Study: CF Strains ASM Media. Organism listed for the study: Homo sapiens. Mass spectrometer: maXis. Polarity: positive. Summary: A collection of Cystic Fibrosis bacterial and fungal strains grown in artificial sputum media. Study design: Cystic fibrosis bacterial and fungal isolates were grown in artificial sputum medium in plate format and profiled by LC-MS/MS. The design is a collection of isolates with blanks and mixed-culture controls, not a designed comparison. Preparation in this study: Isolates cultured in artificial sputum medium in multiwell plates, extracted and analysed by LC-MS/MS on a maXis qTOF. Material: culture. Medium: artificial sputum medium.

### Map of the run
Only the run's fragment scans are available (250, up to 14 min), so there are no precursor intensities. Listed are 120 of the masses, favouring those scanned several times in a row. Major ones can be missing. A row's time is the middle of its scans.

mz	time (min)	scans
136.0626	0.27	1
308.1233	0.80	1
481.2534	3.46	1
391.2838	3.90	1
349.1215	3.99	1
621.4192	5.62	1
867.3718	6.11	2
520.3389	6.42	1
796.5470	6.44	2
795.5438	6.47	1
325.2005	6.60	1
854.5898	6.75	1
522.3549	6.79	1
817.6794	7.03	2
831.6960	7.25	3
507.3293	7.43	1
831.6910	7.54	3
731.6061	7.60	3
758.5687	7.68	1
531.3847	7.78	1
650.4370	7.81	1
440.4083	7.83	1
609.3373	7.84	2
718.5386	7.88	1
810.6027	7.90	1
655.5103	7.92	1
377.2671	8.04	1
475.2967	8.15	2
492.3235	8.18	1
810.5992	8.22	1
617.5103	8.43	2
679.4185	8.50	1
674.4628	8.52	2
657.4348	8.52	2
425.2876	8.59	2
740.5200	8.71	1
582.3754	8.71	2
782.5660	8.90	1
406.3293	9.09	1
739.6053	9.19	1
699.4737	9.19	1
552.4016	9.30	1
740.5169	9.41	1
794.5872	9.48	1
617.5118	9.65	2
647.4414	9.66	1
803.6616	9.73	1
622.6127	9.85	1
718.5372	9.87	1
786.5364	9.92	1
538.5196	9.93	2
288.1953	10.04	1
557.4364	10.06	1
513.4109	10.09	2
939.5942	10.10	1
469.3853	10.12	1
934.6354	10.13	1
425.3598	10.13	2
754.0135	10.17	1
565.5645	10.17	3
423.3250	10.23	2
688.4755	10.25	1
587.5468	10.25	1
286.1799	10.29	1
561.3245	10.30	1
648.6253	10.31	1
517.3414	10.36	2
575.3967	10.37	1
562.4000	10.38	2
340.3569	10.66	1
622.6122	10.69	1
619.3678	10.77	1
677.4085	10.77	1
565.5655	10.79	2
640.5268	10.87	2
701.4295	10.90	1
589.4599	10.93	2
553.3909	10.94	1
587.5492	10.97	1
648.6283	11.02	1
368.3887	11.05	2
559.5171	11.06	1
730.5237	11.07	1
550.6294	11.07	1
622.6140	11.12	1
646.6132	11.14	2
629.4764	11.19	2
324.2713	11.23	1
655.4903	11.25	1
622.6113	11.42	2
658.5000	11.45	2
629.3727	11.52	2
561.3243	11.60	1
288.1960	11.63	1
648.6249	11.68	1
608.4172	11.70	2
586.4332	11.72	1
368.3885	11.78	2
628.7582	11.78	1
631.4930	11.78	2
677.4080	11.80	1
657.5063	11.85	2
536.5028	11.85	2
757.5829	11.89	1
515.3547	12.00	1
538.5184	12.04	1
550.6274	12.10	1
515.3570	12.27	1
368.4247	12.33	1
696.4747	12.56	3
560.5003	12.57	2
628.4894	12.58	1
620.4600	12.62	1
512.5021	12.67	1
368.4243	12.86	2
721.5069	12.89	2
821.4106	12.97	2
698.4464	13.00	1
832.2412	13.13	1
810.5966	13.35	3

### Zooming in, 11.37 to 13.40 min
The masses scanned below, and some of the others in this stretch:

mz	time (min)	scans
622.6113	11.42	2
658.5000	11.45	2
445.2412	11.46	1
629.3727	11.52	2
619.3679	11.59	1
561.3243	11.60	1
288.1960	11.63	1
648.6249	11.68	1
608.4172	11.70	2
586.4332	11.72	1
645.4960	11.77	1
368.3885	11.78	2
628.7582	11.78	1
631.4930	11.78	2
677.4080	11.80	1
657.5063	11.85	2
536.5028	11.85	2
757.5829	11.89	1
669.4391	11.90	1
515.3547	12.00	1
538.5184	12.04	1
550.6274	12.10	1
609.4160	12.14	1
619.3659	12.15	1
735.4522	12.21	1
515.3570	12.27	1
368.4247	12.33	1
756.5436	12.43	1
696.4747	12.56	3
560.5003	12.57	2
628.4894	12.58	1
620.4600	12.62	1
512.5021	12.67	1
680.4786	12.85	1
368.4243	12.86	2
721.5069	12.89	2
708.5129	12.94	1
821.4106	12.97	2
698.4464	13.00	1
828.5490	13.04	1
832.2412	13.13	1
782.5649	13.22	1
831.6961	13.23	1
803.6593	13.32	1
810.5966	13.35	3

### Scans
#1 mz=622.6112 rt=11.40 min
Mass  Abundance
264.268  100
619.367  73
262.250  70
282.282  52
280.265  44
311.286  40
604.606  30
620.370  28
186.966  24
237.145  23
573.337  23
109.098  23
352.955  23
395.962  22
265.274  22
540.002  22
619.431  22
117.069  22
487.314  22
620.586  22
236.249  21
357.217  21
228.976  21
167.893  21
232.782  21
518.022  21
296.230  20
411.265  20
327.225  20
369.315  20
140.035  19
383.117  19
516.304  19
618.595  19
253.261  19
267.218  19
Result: ceramide; Cer 40:1;O2; C40H79NO3; [M+H]+.
Peak assignments:
- 117.069 C9H9+
- 264.268 C18H34N+
- 280.265 C18H34NO+
- 604.606 C40H78NO2+ (loss of H2O)

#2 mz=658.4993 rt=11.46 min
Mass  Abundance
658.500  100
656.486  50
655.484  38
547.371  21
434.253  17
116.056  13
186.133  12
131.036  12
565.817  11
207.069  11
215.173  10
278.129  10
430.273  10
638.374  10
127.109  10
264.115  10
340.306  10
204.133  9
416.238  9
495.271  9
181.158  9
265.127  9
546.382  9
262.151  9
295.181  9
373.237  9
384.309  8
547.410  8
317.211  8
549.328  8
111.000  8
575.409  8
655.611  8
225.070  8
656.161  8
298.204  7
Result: Best ion formula, uncertain: C38H69NNaO6+. Another ion of the same compound would help confirm this.

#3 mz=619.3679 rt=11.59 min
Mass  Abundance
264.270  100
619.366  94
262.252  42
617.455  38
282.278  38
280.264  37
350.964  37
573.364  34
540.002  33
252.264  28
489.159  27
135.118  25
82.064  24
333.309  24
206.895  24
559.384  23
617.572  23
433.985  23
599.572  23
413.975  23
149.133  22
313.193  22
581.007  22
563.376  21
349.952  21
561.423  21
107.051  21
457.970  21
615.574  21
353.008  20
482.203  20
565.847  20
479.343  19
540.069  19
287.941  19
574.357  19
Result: Precursor loses CH2O2 to 573.364. Small ions: 149.133 C11H17+, 135.118 C10H15+.

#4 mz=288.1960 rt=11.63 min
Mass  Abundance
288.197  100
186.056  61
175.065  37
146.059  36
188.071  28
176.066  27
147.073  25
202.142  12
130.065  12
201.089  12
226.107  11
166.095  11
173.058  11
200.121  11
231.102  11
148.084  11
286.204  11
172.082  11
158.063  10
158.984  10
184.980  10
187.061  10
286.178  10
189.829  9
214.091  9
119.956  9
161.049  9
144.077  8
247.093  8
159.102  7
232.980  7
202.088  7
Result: Ion formula C18H26NO2+; adduct and structure open. Some main peaks are unassigned, so the spectrum may be mixed.

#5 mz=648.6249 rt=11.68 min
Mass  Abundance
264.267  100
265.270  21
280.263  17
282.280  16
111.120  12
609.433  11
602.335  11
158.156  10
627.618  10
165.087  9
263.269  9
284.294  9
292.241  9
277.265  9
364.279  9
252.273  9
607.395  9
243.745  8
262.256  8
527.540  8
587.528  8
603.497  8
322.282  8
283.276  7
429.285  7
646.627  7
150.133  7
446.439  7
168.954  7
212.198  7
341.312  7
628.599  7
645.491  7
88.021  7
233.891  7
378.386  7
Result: Likely the lipid Cer 42:2;O2 (C42H81NO3, [M+H]+).
Peak assignments:
- 264.267 C18H34N+
- 280.263 C18H34NO+
- 282.280 C18H36NO+
- 284.294 C18H38NO+
- 446.439 C30H56NO+
- 527.540 C34H71O3+

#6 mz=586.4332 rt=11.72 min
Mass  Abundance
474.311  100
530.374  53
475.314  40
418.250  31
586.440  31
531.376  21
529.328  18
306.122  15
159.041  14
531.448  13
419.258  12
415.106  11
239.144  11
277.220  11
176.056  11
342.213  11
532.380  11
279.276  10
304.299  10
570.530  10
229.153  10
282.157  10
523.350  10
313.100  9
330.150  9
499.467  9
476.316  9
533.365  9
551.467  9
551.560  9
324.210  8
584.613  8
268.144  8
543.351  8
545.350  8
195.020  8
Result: Best ion formula, uncertain: C38H56N3O2+. A better scan would help confirm this.
Peak assignments:
- 239.144 C17H19O+
- 268.144 C16H18N3O+
- 304.299 C21H38N+
- 306.122 C18H16N3O2+
- 330.150 C22H20NO2+
- 418.250 C26H32N3O2+
- 474.311 C30H40N3O2+
- 530.374 C34H48N3O2+ (loss of C4H8)
- 586.440 C38H56N3O2+ precursor

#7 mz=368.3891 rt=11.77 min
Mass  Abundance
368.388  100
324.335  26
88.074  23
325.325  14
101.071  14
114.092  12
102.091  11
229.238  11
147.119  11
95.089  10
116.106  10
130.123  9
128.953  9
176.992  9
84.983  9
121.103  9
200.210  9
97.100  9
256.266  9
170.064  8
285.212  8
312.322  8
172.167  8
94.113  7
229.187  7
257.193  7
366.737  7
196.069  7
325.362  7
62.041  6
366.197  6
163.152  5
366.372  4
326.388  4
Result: Best ion formula, uncertain: C24H50NO+.

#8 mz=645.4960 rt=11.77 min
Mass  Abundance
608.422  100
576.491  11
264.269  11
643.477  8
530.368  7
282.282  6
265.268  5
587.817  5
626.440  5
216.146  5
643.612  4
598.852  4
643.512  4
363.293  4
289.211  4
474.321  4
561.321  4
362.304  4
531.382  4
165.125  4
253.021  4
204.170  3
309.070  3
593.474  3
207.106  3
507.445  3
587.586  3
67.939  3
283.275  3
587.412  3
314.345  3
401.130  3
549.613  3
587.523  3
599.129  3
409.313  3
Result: Best ion formula, uncertain: C35H70N2O6P+. Some main peaks are unassigned, so the spectrum may be mixed.

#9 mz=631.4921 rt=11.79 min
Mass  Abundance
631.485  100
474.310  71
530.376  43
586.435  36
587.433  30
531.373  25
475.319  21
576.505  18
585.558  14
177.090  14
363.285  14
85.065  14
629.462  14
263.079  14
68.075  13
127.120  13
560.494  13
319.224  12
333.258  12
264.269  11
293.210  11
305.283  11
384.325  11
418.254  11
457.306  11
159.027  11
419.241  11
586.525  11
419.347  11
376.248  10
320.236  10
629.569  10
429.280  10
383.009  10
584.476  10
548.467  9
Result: Precursor loses C2H7N to 586.435.

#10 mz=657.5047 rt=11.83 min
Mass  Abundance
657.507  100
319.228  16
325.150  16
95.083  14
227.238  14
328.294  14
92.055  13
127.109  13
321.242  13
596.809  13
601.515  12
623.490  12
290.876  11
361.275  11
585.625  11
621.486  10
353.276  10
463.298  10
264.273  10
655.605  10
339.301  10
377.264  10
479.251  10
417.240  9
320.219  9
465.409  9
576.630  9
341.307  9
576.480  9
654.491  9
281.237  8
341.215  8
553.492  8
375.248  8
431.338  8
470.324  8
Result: Best ion formula, uncertain: C39H70NaO6+. A better scan would help confirm this.

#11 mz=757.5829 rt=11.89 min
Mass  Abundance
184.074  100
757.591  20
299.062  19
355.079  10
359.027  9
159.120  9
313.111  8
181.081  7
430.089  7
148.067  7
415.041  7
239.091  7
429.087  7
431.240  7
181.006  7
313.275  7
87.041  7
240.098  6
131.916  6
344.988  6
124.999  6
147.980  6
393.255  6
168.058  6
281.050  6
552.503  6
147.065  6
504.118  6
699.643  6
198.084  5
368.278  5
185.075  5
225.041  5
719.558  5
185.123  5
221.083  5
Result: Tentatively the lipid SM 37:3;O3 (C42H81N2O7P, [M+H]+).
Peak assignments:
- 147.065 C6H11O4+
- 147.980 C3H3NO4P+
- 181.006 C8H6O3P+
- 184.074 C5H15NO4P+
- 240.098 C8H19NO5P+
- 368.278 C21H38NO4+
- 757.591 C42H82N2O7P+ precursor

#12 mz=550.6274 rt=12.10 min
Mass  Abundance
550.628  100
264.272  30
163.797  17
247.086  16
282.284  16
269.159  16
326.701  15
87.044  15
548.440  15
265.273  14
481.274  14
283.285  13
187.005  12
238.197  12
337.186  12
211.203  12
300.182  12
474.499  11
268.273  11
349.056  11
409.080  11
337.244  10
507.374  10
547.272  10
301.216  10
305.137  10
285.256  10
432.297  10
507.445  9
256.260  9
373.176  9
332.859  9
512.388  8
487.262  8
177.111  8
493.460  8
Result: Best ion formula, uncertain: C38H80N+. A better scan would help confirm this. Some main peaks are unassigned, so the spectrum may be mixed.

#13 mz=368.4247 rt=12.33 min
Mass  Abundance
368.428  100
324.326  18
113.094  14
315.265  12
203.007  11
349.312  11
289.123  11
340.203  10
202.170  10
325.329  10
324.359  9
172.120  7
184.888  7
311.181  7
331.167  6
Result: Best ion formula, uncertain: C25H54N+. A better scan would help confirm this.

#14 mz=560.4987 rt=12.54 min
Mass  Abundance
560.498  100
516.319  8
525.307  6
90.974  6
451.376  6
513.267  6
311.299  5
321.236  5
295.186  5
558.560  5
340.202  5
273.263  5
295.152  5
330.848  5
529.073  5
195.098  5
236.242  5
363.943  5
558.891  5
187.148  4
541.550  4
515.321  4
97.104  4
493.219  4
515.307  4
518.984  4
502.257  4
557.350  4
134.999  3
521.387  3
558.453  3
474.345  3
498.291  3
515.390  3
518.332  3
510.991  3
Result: Ion formula C34H67NNaO3+; adduct and structure open. Another ion of the same compound would help confirm this.

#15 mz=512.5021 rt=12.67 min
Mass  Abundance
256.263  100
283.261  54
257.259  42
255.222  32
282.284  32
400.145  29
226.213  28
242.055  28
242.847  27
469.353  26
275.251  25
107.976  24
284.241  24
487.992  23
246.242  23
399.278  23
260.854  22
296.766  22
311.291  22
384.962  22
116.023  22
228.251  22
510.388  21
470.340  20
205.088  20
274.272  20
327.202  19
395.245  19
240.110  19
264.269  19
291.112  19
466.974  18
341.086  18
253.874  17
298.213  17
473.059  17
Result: Best ion formula, uncertain: C32H66NO3+. Some main peaks are unassigned, so the spectrum may be mixed.

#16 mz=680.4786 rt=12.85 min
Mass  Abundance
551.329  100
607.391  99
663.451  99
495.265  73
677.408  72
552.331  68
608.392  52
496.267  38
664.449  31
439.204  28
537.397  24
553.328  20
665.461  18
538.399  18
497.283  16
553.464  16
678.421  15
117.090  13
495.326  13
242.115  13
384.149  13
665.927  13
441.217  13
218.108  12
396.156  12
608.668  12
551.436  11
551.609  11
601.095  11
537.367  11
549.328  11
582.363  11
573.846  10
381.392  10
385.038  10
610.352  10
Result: Best ion formula, uncertain: C42H67NO4P+.
Peak assignments:
- 439.204 C26H32O4P+
- 441.217 C26H34O4P+
- 495.265 C30H40O4P+
- 497.283 C30H42O4P+
- 538.399 C31H57NO4P+
- 551.329 C34H48O4P+
- 607.391 C38H56O4P+ (loss of C4H11N)
- 663.451 C42H64O4P+ (loss of NH3)
- 664.449 C41H63NO4P+ (loss of CH4)

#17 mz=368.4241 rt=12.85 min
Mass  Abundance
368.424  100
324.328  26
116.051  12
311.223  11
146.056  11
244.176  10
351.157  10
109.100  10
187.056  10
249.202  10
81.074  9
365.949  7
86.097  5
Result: Ion formula C25H54N+; adduct and structure open. A better scan would help confirm this.

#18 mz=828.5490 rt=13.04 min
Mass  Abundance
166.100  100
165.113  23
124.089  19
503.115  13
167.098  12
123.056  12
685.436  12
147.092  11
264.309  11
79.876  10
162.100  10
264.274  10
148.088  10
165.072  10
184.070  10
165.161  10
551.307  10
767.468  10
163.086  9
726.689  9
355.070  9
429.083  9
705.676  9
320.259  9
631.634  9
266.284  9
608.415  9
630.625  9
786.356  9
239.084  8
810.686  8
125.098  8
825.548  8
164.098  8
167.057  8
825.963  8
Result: Best ion formula, uncertain: C48H79NO8P+. A better scan would help confirm this.
Peak assignments:
- 165.113 C7H17O4+
- 266.284 C18H36N+
- 320.259 C20H34NO2+

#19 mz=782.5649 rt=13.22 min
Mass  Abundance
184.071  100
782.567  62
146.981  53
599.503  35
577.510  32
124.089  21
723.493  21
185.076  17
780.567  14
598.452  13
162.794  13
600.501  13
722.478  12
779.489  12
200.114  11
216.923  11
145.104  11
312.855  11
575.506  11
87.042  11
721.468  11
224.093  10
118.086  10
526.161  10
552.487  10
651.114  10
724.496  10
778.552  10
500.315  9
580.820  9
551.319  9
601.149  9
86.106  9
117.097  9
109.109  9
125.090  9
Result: Best ion formula, uncertain: C44H81NO8P+.

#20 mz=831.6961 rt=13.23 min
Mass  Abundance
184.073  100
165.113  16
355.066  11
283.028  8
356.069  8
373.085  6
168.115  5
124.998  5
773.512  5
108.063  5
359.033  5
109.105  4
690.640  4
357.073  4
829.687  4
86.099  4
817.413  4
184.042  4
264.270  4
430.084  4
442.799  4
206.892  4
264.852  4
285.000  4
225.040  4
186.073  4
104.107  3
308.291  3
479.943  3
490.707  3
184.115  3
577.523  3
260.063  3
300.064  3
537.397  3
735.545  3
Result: Best ion formula, uncertain: C47H96N2O7P+. Class: Glycerophospholipids.
Peak assignments:
- 124.998 C4HN2O3+
- 165.113 C7H17O4+
- 184.073 C5H15NO4P+
- 690.640 C44H84NO4+

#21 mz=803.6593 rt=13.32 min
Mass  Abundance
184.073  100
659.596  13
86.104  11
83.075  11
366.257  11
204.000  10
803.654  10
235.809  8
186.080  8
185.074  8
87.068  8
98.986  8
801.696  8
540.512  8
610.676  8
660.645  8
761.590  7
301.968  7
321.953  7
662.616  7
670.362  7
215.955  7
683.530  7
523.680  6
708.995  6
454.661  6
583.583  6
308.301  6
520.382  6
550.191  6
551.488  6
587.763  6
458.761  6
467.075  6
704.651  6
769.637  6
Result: Tentatively the lipid SM 40:1;O3 (C45H91N2O7P, [M+H]+). A better scan would help confirm this.
Peak assignments:
- 184.073 C5H15NO4P+
- 551.488 C30H68N2O4P+
- 660.645 C40H87NO3P+
- 662.616 C39H85NO4P+
- 704.651 C45H86NO4+

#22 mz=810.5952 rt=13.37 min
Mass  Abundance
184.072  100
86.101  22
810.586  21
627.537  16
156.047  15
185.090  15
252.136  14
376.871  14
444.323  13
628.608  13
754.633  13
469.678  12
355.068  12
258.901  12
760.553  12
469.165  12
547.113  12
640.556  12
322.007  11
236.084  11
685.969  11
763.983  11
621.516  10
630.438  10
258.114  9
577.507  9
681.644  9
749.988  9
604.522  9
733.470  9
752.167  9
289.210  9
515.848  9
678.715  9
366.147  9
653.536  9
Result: Best ion formula, uncertain: C46H85NO8P+. A better scan would help confirm this.

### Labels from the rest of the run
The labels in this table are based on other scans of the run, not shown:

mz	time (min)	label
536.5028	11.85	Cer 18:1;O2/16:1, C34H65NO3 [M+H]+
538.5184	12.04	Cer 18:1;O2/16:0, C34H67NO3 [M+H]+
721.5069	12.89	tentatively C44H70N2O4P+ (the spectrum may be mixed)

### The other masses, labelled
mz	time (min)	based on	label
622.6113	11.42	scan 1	Cer 40:1;O2, C40H79NO3 [M+H]+
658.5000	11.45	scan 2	tentatively C38H69NNaO6+
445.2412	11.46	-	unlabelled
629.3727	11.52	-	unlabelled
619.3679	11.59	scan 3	unlabelled
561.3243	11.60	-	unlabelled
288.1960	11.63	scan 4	probably C18H26NO2+ (the spectrum may be mixed)
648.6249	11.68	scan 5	likely Cer 42:2;O2, C42H81NO3 [M+H]+
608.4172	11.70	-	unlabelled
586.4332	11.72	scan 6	tentatively C38H56N3O2+
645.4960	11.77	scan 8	tentatively C35H70N2O6P+ (the spectrum may be mixed)
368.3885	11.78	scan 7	tentatively C24H50NO+
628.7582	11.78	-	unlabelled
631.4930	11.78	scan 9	unlabelled
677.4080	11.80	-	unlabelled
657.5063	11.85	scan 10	tentatively C39H70NaO6+
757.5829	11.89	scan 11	tentatively SM 37:3;O3, C42H81N2O7P [M+H]+
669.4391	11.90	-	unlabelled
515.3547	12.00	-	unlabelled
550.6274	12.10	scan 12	tentatively C38H80N+ (the spectrum may be mixed)
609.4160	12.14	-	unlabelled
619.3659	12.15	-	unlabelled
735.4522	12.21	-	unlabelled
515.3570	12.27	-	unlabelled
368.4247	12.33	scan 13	tentatively C25H54N+
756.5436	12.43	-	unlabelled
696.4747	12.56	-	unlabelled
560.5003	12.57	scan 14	probably C34H67NNaO3+
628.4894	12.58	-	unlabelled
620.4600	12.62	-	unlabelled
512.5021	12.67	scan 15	tentatively C32H66NO3+ (the spectrum may be mixed)
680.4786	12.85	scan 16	tentatively C42H67NO4P+
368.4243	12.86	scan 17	probably C25H54N+
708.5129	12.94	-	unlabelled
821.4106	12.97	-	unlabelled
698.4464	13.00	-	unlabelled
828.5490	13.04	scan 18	tentatively C48H79NO8P+
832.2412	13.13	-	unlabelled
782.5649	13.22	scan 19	tentatively C44H81NO8P+
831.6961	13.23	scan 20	tentatively C47H96N2O7P+
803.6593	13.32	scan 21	tentatively SM 40:1;O3, C45H91N2O7P [M+H]+
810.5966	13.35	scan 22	tentatively C46H85NO8P+